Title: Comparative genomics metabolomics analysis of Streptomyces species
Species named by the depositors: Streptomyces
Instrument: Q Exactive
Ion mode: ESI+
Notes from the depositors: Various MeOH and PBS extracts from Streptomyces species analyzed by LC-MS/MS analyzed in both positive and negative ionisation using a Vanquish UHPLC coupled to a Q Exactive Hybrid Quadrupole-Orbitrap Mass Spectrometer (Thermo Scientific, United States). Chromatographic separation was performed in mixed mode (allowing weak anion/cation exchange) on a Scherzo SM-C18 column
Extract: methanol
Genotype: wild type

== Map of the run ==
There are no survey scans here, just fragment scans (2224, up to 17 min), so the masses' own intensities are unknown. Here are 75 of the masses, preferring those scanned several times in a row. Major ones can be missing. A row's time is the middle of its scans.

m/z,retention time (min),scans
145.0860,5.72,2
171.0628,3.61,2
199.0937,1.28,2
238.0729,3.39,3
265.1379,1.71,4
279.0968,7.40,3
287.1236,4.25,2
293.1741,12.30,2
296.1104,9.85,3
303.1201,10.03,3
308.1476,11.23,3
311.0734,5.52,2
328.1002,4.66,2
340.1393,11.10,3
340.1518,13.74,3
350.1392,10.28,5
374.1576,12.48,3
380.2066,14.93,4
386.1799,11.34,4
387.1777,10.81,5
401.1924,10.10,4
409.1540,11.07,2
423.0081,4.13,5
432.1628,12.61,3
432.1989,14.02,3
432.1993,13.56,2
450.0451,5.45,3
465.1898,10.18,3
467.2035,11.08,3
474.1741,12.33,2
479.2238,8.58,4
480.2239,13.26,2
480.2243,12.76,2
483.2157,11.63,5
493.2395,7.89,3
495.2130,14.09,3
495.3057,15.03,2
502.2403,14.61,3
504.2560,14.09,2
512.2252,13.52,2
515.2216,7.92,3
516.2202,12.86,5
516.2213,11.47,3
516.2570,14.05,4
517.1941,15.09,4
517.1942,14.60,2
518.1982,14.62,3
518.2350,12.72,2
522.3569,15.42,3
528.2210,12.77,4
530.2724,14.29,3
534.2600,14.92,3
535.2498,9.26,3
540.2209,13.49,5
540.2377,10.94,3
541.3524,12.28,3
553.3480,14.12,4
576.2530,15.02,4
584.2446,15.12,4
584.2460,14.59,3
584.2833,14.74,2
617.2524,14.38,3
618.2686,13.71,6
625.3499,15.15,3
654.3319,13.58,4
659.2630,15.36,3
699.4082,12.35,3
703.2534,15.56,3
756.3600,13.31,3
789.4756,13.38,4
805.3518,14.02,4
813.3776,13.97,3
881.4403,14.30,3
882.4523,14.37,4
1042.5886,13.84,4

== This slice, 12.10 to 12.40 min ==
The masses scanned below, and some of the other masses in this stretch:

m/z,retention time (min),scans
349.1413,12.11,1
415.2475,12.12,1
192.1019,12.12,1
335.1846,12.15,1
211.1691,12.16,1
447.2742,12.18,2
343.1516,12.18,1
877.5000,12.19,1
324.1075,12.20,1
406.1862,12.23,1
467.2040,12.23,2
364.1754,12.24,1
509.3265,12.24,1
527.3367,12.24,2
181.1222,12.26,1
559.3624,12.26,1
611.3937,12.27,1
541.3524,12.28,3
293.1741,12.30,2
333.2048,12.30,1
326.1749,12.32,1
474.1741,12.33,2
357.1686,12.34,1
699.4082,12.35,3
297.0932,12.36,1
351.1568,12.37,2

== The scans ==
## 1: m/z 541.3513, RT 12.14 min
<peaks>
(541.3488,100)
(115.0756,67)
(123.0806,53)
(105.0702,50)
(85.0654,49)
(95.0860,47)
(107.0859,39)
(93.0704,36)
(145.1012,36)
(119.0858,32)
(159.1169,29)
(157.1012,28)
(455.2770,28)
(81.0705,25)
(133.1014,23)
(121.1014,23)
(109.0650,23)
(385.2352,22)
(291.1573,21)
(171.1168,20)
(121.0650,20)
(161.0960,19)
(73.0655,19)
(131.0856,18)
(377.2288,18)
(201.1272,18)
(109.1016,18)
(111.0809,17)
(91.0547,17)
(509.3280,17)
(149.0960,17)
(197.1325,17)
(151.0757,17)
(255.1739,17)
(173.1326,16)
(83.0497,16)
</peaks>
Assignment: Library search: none. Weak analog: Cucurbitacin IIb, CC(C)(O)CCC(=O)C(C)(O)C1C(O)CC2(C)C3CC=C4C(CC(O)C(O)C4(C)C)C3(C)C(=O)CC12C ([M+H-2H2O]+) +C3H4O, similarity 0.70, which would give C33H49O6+. Candidate ion formulas, none certain: C26H54O9P+, score 0.09. Low-mass fragments fit 173.1326 C13H17+, 171.1168 C13H15+, 161.0960 C11H13O+, 159.1169 C12H15+, 157.1012 C12H13+, 151.0757 C9H11O2+, 149.0960 C10H13O+, 145.1012 C11H13+, 133.1014 C10H13+, 131.0856 C10H11+, 123.0806 C8H11O+, 121.1014 C9H13+, 121.0650 C8H9O+, 119.0858 C9H11+, 115.0756 C6H11O2+, 111.0809 C7H11O+, 109.1016 C8H13+, 109.0650 C7H9O+, 107.0859 C8H11+, 105.0702 C8H9+, 95.0860 C7H11+, 93.0704 C7H9+, 91.0547 C7H7+, 85.0654 C5H9O+, 83.0497 C5H7O+, 81.0705 C6H9+.

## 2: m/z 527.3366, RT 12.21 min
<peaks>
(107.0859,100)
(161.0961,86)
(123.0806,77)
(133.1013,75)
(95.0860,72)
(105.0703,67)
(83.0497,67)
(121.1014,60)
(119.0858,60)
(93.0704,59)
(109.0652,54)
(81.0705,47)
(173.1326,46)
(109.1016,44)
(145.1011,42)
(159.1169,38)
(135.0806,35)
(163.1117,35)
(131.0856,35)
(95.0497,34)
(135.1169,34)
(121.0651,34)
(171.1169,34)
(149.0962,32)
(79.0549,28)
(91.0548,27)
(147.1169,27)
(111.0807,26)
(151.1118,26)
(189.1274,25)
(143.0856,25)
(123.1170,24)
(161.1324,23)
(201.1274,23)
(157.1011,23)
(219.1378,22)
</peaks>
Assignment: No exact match. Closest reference: Cucurbitacin IIb, CC(C)(O)CCC(=O)C(C)(O)C1C(O)CC2(C)C3CC=C4C(CC(O)C(O)C4(C)C)C3(C)C(=O)CC12C ([M+H-2H2O]+ 485.3262), shifted by +42.0106 (+C2H2O). Ion formula C32H47O6+. The link is tentative.
Assigned peaks: m/z 219.1378 C14H19O2+ | m/z 201.1274 C14H17O+ | m/z 189.1274 C13H17O+ | m/z 173.1326 C13H17+ | m/z 171.1169 C13H15+ | m/z 163.1117 C11H15O+ | m/z 161.0961 C11H13O+ | m/z 159.1169 C12H15+ | m/z 157.1011 C12H13+ | m/z 151.1118 C10H15O+ | m/z 149.0962 C10H13O+ | m/z 147.1169 C11H15+ | m/z 145.1011 C11H13+ | m/z 143.0856 C11H11+ | m/z 135.0806 C9H11O+ | m/z 133.1013 C10H13+ | m/z 131.0856 C10H11+ | m/z 123.0806 C8H11O+ | m/z 121.1014 C9H13+ | m/z 121.0651 C8H9O+ | m/z 119.0858 C9H11+ | m/z 111.0807 C7H11O+ | m/z 109.1016 C8H13+ | m/z 109.0652 C7H9O+ | m/z 107.0859 C8H11+ | m/z 105.0703 C8H9+ | m/z 95.0860 C7H11+ | m/z 95.0497 C6H7O+ | m/z 93.0704 C7H9+ | m/z 91.0548 C7H7+ | m/z 83.0497 C5H7O+ | m/z 81.0705 C6H9+ | m/z 79.0549 C6H7+

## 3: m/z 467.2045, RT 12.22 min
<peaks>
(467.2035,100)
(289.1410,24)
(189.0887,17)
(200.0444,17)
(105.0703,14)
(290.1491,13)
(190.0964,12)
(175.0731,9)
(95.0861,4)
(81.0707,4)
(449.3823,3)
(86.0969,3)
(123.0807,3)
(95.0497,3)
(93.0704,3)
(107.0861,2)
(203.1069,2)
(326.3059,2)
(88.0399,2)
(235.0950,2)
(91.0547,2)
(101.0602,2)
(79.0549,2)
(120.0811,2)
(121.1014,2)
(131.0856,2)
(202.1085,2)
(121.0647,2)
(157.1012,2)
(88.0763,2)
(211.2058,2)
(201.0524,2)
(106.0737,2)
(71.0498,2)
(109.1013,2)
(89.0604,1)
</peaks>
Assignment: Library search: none. Formula: undetermined. Low-mass fragments fit 157.1012 C12H13+, 131.0856 C10H11+, 123.0807 C8H11O+, 121.1014 C9H13+, 121.0647 C8H9O+, 120.0811 C8H10N+, 109.1013 C8H13+, 107.0861 C8H11+, 105.0703 C8H9+, 101.0602 C5H9O2+, 95.0861 C7H11+, 95.0497 C6H7O+, 93.0704 C7H9+, 91.0547 C7H7+, 89.0604 C4H9O2+, 88.0763 C4H10NO+, 88.0399 C3H6NO2+, 86.0969 C5H12N+, 79.0549 C6H7+, 71.0498 C4H7O+.

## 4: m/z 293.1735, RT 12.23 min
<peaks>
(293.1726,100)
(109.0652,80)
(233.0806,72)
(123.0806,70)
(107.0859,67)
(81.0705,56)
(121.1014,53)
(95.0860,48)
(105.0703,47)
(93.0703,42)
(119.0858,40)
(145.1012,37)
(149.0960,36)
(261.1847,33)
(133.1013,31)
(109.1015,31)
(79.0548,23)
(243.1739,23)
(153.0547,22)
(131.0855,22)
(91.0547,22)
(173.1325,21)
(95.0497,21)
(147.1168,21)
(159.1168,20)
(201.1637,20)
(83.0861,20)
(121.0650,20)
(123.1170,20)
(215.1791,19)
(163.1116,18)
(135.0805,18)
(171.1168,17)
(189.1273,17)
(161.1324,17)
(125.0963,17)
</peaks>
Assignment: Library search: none. Formula: undetermined. Losses from the precursor: C5H8O4 to 161.1324, C6H10O4 to 147.1168. Low-mass fragments fit 173.1325 C13H17+, 171.1168 C13H15+, 161.1324 C12H17+, 159.1168 C12H15+, 153.0547 C8H9O3+, 149.0960 C10H13O+, 147.1168 C11H15+, 145.1012 C11H13+, 135.0805 C9H11O+, 133.1013 C10H13+, 131.0855 C10H11+, 125.0963 C8H13O+, 123.1170 C9H15+, 123.0806 C8H11O+, 121.1014 C9H13+, 121.0650 C8H9O+, 119.0858 C9H11+, 109.1015 C8H13+, 109.0652 C7H9O+, 107.0859 C8H11+, 105.0703 C8H9+, 95.0860 C7H11+, 95.0497 C6H7O+, 93.0703 C7H9+, 91.0547 C7H7+, 83.0861 C6H11+, 81.0705 C6H9+, 79.0548 C6H7+.

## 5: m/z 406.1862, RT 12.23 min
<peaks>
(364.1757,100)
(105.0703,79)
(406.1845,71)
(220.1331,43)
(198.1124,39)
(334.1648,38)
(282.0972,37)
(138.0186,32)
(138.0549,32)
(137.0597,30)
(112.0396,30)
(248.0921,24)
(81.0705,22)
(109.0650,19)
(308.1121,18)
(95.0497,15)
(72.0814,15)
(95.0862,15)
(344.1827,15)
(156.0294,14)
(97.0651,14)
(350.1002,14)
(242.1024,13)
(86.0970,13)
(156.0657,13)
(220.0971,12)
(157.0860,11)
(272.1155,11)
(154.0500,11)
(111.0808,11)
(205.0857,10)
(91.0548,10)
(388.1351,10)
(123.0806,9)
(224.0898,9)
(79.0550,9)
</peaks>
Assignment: Ion C21H28NO7+, likely [M+H]+ of C21H27NO7; structure open.
Assigned peaks: m/z 406.1845 C21H28NO7+ (precursor) | m/z 364.1757 C19H26NO6+ (loss of C2H2O) | m/z 334.1648 C18H24NO5+ (loss of C3H4O2) | m/z 282.0972 C13H16NO6+ | m/z 248.0921 C13H14NO4+ | m/z 242.1024 C11H16NO5+ | m/z 220.1331 C13H18NO2+ | m/z 220.0971 C12H14NO3+ | m/z 205.0857 C12H13O3+ | m/z 198.1124 C10H16NO3+ | m/z 157.0860 C8H13O3+ | m/z 156.0657 C7H10NO3+ | m/z 156.0294 C6H6NO4+ | m/z 154.0500 C7H8NO3+ | m/z 138.0549 C7H8NO2+ | m/z 138.0186 C6H4NO3+ | m/z 137.0597 C8H9O2+ | m/z 123.0806 C8H11O+ | m/z 112.0396 C5H6NO2+ | m/z 111.0808 C7H11O+ | m/z 109.0650 C7H9O+ | m/z 105.0703 C8H9+ | m/z 97.0651 C6H9O+ | m/z 95.0862 C7H11+ | m/z 95.0497 C6H7O+ | m/z 91.0548 C7H7+ | m/z 86.0970 C5H12N+ | m/z 81.0705 C6H9+ | m/z 79.0550 C6H7+ | m/z 72.0814 C4H10N+

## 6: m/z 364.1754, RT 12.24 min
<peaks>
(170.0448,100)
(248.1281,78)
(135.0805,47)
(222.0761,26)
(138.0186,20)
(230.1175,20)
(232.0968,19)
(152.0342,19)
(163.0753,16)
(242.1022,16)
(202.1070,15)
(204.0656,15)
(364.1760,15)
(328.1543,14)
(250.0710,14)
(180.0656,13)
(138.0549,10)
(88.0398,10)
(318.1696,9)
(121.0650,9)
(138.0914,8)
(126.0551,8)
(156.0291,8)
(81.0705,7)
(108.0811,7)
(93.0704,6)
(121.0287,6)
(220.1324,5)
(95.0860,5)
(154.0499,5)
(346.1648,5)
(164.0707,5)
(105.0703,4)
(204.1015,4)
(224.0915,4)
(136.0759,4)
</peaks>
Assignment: Composition C19H26NO6+; not identified further. Class: Fatty Acyls.
Assigned peaks: m/z 364.1760 C19H26NO6+ (precursor) | m/z 346.1648 C19H24NO5+ (loss of H2O) | m/z 328.1543 C19H22NO4+ (loss of 2 H2O) | m/z 318.1696 C18H24NO4+ (loss of CH2O2) | m/z 250.0710 C12H12NO5+ | m/z 248.1281 C14H18NO3+ | m/z 242.1022 C11H16NO5+ | m/z 232.0968 C13H14NO3+ | m/z 230.1175 C14H16NO2+ | m/z 224.0915 C11H14NO4+ | m/z 222.0761 C11H12NO4+ | m/z 204.1015 C12H14NO2+ | m/z 204.0656 C11H10NO3+ | m/z 202.1070 C9H16NO4+ | m/z 180.0656 C9H10NO3+ | m/z 170.0448 C7H8NO4+ | m/z 164.0707 C9H10NO2+ | m/z 163.0753 C10H11O2+ | m/z 156.0291 C6H6NO4+ | m/z 154.0499 C7H8NO3+ | m/z 152.0342 C7H6NO3+ | m/z 138.0914 C8H12NO+ | m/z 138.0549 C7H8NO2+ | m/z 138.0186 C6H4NO3+ | m/z 136.0759 C8H10NO+ | m/z 135.0805 C9H11O+ | m/z 126.0551 C6H8NO2+ | m/z 121.0650 C8H9O+ | m/z 121.0287 C7H5O2+ | m/z 108.0811 C7H10N+ | m/z 105.0703 C8H9+ | m/z 95.0860 C7H11+ | m/z 93.0704 C7H9+ | m/z 88.0398 C3H6NO2+ | m/z 81.0705 C6H9+

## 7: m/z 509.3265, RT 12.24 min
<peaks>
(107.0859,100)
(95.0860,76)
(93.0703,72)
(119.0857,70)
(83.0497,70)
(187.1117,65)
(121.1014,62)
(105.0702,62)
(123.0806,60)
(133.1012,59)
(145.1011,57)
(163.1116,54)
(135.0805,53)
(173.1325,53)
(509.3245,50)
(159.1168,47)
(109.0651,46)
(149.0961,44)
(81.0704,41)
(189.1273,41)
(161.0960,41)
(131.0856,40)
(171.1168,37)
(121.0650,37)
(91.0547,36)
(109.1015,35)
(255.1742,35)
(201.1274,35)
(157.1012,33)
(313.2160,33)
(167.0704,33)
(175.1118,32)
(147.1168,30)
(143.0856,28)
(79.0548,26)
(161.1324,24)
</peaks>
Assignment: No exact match. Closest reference: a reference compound, C#CCOC(=O)C1(C)CCC2(C)CCC3(C)C(=C2C1)CC(=O)C1C2(C)CCC(OC(C)=O)C(C)(C)C2CCC13C ([M+H]+ 551.3731), shifted by -42.0470 (-C3H6). Likely C32H44O5, observed as [M+H]+. The formula is firmer than the structure.
Assigned peaks: m/z 509.3245 C32H45O5+ (precursor) | m/z 175.1118 C12H15O+ | m/z 173.1325 C13H17+ | m/z 171.1168 C13H15+ | m/z 161.1324 C12H17+ | m/z 161.0960 C11H13O+ | m/z 159.1168 C12H15+ | m/z 157.1012 C12H13+ | m/z 149.0961 C10H13O+ | m/z 147.1168 C11H15+ | m/z 145.1011 C11H13+ | m/z 143.0856 C11H11+ | m/z 135.0805 C9H11O+ | m/z 133.1012 C10H13+ | m/z 131.0856 C10H11+ | m/z 123.0806 C8H11O+ | m/z 121.1014 C9H13+ | m/z 121.0650 C8H9O+ | m/z 119.0857 C9H11+ | m/z 109.1015 C8H13+ | m/z 109.0651 C7H9O+ | m/z 107.0859 C8H11+ | m/z 105.0702 C8H9+ | m/z 95.0860 C7H11+ | m/z 93.0703 C7H9+ | m/z 91.0547 C7H7+ | m/z 83.0497 C5H7O+ | m/z 81.0704 C6H9+ | m/z 79.0548 C6H7+

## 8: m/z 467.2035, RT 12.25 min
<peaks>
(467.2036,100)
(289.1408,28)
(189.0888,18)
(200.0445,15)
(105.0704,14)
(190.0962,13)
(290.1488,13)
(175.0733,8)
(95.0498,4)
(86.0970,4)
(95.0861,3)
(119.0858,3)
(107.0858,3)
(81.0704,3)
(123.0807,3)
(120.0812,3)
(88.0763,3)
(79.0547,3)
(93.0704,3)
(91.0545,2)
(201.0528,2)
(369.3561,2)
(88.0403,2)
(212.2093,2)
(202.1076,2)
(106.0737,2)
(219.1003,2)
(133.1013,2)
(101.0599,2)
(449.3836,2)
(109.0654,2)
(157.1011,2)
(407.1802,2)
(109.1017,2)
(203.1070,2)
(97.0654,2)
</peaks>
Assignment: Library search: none. Formula: undetermined. Low-mass fragments fit 157.1011 C12H13+, 133.1013 C10H13+, 123.0807 C8H11O+, 120.0812 C8H10N+, 119.0858 C9H11+, 109.1017 C8H13+, 109.0654 C7H9O+, 107.0858 C8H11+, 105.0704 C8H9+, 101.0599 C5H9O2+, 97.0654 C6H9O+, 95.0861 C7H11+, 95.0498 C6H7O+, 93.0704 C7H9+, 91.0545 C7H7+, 88.0763 C4H10NO+, 86.0970 C5H12N+, 81.0704 C6H9+, 79.0547 C6H7+.

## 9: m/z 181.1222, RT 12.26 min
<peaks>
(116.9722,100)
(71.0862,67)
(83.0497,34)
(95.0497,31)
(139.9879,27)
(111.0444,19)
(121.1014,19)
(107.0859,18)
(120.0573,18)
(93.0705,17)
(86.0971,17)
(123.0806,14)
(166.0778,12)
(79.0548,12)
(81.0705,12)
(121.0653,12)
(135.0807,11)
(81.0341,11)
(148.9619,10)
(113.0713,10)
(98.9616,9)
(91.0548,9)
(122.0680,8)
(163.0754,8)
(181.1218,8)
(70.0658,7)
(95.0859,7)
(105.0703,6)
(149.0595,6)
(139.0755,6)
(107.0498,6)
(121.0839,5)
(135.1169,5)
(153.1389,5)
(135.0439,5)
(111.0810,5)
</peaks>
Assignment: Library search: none. Formula: undetermined. Losses from the precursor: C2H6O to 135.0807, C2H4O2 to 121.1014. Low-mass fragments fit 135.1169 C10H15+, 135.0807 C9H11O+, 123.0806 C8H11O+, 121.1014 C9H13+, 121.0653 C8H9O+, 113.0713 C5H9N2O+, 111.0444 C6H7O2+, 107.0859 C8H11+, 107.0498 C7H7O+, 105.0703 C8H9+, 95.0859 C7H11+, 95.0497 C6H7O+, 93.0705 C7H9+, 91.0548 C7H7+, 86.0971 C5H12N+, 83.0497 C5H7O+, 81.0705 C6H9+, 81.0341 C5H5O+, 79.0548 C6H7+, 71.0862 C5H11+.

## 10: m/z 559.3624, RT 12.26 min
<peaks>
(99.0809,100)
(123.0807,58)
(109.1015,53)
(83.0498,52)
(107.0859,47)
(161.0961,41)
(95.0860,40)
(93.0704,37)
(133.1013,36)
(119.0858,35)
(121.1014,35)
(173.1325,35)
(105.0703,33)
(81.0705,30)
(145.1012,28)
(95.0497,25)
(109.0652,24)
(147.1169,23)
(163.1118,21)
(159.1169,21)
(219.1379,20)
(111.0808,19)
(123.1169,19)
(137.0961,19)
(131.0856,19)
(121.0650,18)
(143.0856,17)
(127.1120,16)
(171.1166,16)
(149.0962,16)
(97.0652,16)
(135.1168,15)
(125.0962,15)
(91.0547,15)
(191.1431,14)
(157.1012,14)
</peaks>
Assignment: Best ion formula, uncertain: C33H51O7+.
Assigned peaks: m/z 219.1379 C14H19O2+ | m/z 191.1431 C13H19O+ | m/z 173.1325 C13H17+ | m/z 171.1166 C13H15+ | m/z 163.1118 C11H15O+ | m/z 161.0961 C11H13O+ | m/z 159.1169 C12H15+ | m/z 157.1012 C12H13+ | m/z 149.0962 C10H13O+ | m/z 147.1169 C11H15+ | m/z 145.1012 C11H13+ | m/z 143.0856 C11H11+ | m/z 137.0961 C9H13O+ | m/z 135.1168 C10H15+ | m/z 133.1013 C10H13+ | m/z 131.0856 C10H11+ | m/z 127.1120 C8H15O+ | m/z 125.0962 C8H13O+ | m/z 123.1169 C9H15+ | m/z 123.0807 C8H11O+ | m/z 121.1014 C9H13+ | m/z 121.0650 C8H9O+ | m/z 119.0858 C9H11+ | m/z 111.0808 C7H11O+ | m/z 109.1015 C8H13+ | m/z 109.0652 C7H9O+ | m/z 107.0859 C8H11+ | m/z 105.0703 C8H9+ | m/z 99.0809 C6H11O+ | m/z 97.0652 C6H9O+ | m/z 95.0860 C7H11+ | m/z 95.0497 C6H7O+ | m/z 93.0704 C7H9+ | m/z 91.0547 C7H7+ | m/z 83.0498 C5H7O+ | m/z 81.0705 C6H9+

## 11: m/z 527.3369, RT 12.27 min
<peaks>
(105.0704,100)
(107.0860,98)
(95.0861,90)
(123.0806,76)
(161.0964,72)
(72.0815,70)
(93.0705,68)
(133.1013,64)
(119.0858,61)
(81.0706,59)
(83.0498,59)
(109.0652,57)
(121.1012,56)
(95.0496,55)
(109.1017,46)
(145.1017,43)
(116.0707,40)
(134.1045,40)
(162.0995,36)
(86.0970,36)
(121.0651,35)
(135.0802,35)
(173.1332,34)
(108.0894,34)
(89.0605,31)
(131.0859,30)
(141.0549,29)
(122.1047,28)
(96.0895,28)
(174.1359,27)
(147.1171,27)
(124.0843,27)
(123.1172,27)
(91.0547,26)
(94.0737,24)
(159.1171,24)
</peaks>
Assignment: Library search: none. Formula: undetermined. Low-mass fragments fit 173.1332 C13H17+, 159.1171 C12H15+, 147.1171 C11H15+, 145.1017 C11H13+, 141.0549 C7H9O3+, 133.1013 C10H13+, 131.0859 C10H11+, 123.1172 C9H15+, 123.0806 C8H11O+, 121.1012 C9H13+, 121.0651 C8H9O+, 119.0858 C9H11+, 116.0707 C5H10NO2+, 109.1017 C8H13+, 109.0652 C7H9O+, 107.0860 C8H11+, 105.0704 C8H9+, 95.0861 C7H11+, 95.0496 C6H7O+, 93.0705 C7H9+, 91.0547 C7H7+, 89.0605 C4H9O2+, 86.0970 C5H12N+, 83.0498 C5H7O+, 81.0706 C6H9+, 72.0815 C4H10N+.

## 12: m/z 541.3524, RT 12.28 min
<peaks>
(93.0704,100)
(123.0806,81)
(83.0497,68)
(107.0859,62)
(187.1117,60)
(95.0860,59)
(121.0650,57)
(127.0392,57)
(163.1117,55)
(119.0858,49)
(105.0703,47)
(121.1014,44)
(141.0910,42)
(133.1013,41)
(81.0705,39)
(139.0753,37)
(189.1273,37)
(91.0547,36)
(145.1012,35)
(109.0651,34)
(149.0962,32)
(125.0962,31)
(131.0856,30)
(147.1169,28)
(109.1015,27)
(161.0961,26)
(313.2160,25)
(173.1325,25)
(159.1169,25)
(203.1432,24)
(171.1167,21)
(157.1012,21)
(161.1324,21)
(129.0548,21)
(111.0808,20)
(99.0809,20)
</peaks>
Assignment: Composition C33H49O6+; not identified further.
Assigned peaks: m/z 313.2160 C21H29O2+ | m/z 203.1432 C14H19O+ | m/z 189.1273 C13H17O+ | m/z 187.1117 C13H15O+ | m/z 173.1325 C13H17+ | m/z 171.1167 C13H15+ | m/z 163.1117 C11H15O+ | m/z 161.1324 C12H17+ | m/z 161.0961 C11H13O+ | m/z 159.1169 C12H15+ | m/z 157.1012 C12H13+ | m/z 149.0962 C10H13O+ | m/z 147.1169 C11H15+ | m/z 145.1012 C11H13+ | m/z 141.0910 C8H13O2+ | m/z 139.0753 C8H11O2+ | m/z 133.1013 C10H13+ | m/z 131.0856 C10H11+ | m/z 129.0548 C6H9O3+ | m/z 127.0392 C6H7O3+ | m/z 125.0962 C8H13O+ | m/z 123.0806 C8H11O+ | m/z 121.1014 C9H13+ | m/z 121.0650 C8H9O+ | m/z 119.0858 C9H11+ | m/z 111.0808 C7H11O+ | m/z 109.1015 C8H13+ | m/z 109.0651 C7H9O+ | m/z 107.0859 C8H11+ | m/z 105.0703 C8H9+ | m/z 99.0809 C6H11O+ | m/z 95.0860 C7H11+ | m/z 93.0704 C7H9+ | m/z 91.0547 C7H7+ | m/z 83.0497 C5H7O+ | m/z 81.0705 C6H9+

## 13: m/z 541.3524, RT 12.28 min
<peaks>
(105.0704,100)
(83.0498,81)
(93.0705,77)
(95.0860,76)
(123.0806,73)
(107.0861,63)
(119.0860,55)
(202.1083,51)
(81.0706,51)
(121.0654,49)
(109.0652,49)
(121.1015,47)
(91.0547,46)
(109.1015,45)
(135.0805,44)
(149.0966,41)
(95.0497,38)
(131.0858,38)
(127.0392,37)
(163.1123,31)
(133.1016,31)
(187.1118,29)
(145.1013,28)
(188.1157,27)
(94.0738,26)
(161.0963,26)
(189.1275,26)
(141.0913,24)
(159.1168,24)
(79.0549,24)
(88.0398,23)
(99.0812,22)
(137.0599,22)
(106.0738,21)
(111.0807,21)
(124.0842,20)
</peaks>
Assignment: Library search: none. Formula: undetermined. Low-mass fragments fit 163.1123 C11H15O+, 159.1168 C12H15+, 149.0966 C10H13O+, 145.1013 C11H13+, 141.0913 C8H13O2+, 135.0805 C9H11O+, 133.1016 C10H13+, 131.0858 C10H11+, 127.0392 C6H7O3+, 123.0806 C8H11O+, 121.1015 C9H13+, 121.0654 C8H9O+, 119.0860 C9H11+, 111.0807 C7H11O+, 109.1015 C8H13+, 109.0652 C7H9O+, 107.0861 C8H11+, 105.0704 C8H9+, 99.0812 C6H11O+, 95.0860 C7H11+, 95.0497 C6H7O+, 93.0705 C7H9+, 91.0547 C7H7+, 88.0398 C3H6NO2+, 83.0498 C5H7O+, 81.0706 C6H9+, 79.0549 C6H7+.

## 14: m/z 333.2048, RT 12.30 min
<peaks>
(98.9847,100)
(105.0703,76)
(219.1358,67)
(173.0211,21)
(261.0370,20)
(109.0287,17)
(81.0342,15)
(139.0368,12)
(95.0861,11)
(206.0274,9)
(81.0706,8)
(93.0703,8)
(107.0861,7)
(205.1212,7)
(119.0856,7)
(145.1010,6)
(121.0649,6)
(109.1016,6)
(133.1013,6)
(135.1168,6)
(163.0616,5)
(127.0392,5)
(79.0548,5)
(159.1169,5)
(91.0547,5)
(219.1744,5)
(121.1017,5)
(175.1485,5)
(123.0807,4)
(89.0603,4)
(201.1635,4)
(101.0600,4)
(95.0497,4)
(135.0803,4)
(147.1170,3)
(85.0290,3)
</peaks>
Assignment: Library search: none. Formula: undetermined. Low-mass fragments fit 145.1010 C11H13+, 135.1168 C10H15+, 133.1013 C10H13+, 121.0649 C8H9O+, 119.0856 C9H11+, 109.1016 C8H13+, 109.0287 C6H5O2+, 107.0861 C8H11+, 105.0703 C8H9+, 95.0861 C7H11+, 93.0703 C7H9+, 81.0342 C5H5O+.

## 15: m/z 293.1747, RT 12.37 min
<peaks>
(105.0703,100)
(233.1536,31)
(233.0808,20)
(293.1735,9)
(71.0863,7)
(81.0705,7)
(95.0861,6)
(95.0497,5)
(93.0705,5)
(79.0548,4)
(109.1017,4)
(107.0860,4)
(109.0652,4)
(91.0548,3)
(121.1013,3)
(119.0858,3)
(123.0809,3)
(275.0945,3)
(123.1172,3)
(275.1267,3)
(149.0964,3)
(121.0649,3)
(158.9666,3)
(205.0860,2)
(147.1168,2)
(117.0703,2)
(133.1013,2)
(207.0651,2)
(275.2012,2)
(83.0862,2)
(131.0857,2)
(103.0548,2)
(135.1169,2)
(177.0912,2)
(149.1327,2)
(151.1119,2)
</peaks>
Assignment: Ion C17H25O4+, likely [M+H]+ of C17H24O4; structure open.
Assigned peaks: m/z 293.1735 C17H25O4+ (precursor) | m/z 233.1536 C15H21O2+ (loss of C2H4O2) | m/z 109.1017 C8H13+ | m/z 107.0860 C8H11+ | m/z 105.0703 C8H9+ | m/z 95.0861 C7H11+ | m/z 95.0497 C6H7O+ | m/z 93.0705 C7H9+ | m/z 81.0705 C6H9+ | m/z 79.0548 C6H7+ | m/z 71.0863 C5H11+

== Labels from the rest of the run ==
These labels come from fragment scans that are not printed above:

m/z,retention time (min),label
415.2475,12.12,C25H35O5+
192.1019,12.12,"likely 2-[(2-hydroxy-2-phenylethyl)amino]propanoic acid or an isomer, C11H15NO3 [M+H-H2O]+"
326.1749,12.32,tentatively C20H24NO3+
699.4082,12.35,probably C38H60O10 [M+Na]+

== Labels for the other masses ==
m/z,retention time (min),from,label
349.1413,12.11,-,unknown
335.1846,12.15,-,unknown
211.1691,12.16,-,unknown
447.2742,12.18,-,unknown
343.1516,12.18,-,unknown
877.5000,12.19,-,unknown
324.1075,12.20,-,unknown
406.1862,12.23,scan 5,probably C21H27NO7 [M+H]+
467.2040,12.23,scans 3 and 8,unknown
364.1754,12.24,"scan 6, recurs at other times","C19H26NO6+ (perhaps background, or a peak's tail)"
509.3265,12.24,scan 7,probably C32H44O5 [M+H]+
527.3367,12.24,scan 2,C32H47O6+
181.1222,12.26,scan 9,unknown
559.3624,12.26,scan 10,tentatively C33H51O7+
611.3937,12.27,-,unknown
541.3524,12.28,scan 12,C33H49O6+
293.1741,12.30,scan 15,probably C17H24O4 [M+H]+
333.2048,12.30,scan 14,unknown
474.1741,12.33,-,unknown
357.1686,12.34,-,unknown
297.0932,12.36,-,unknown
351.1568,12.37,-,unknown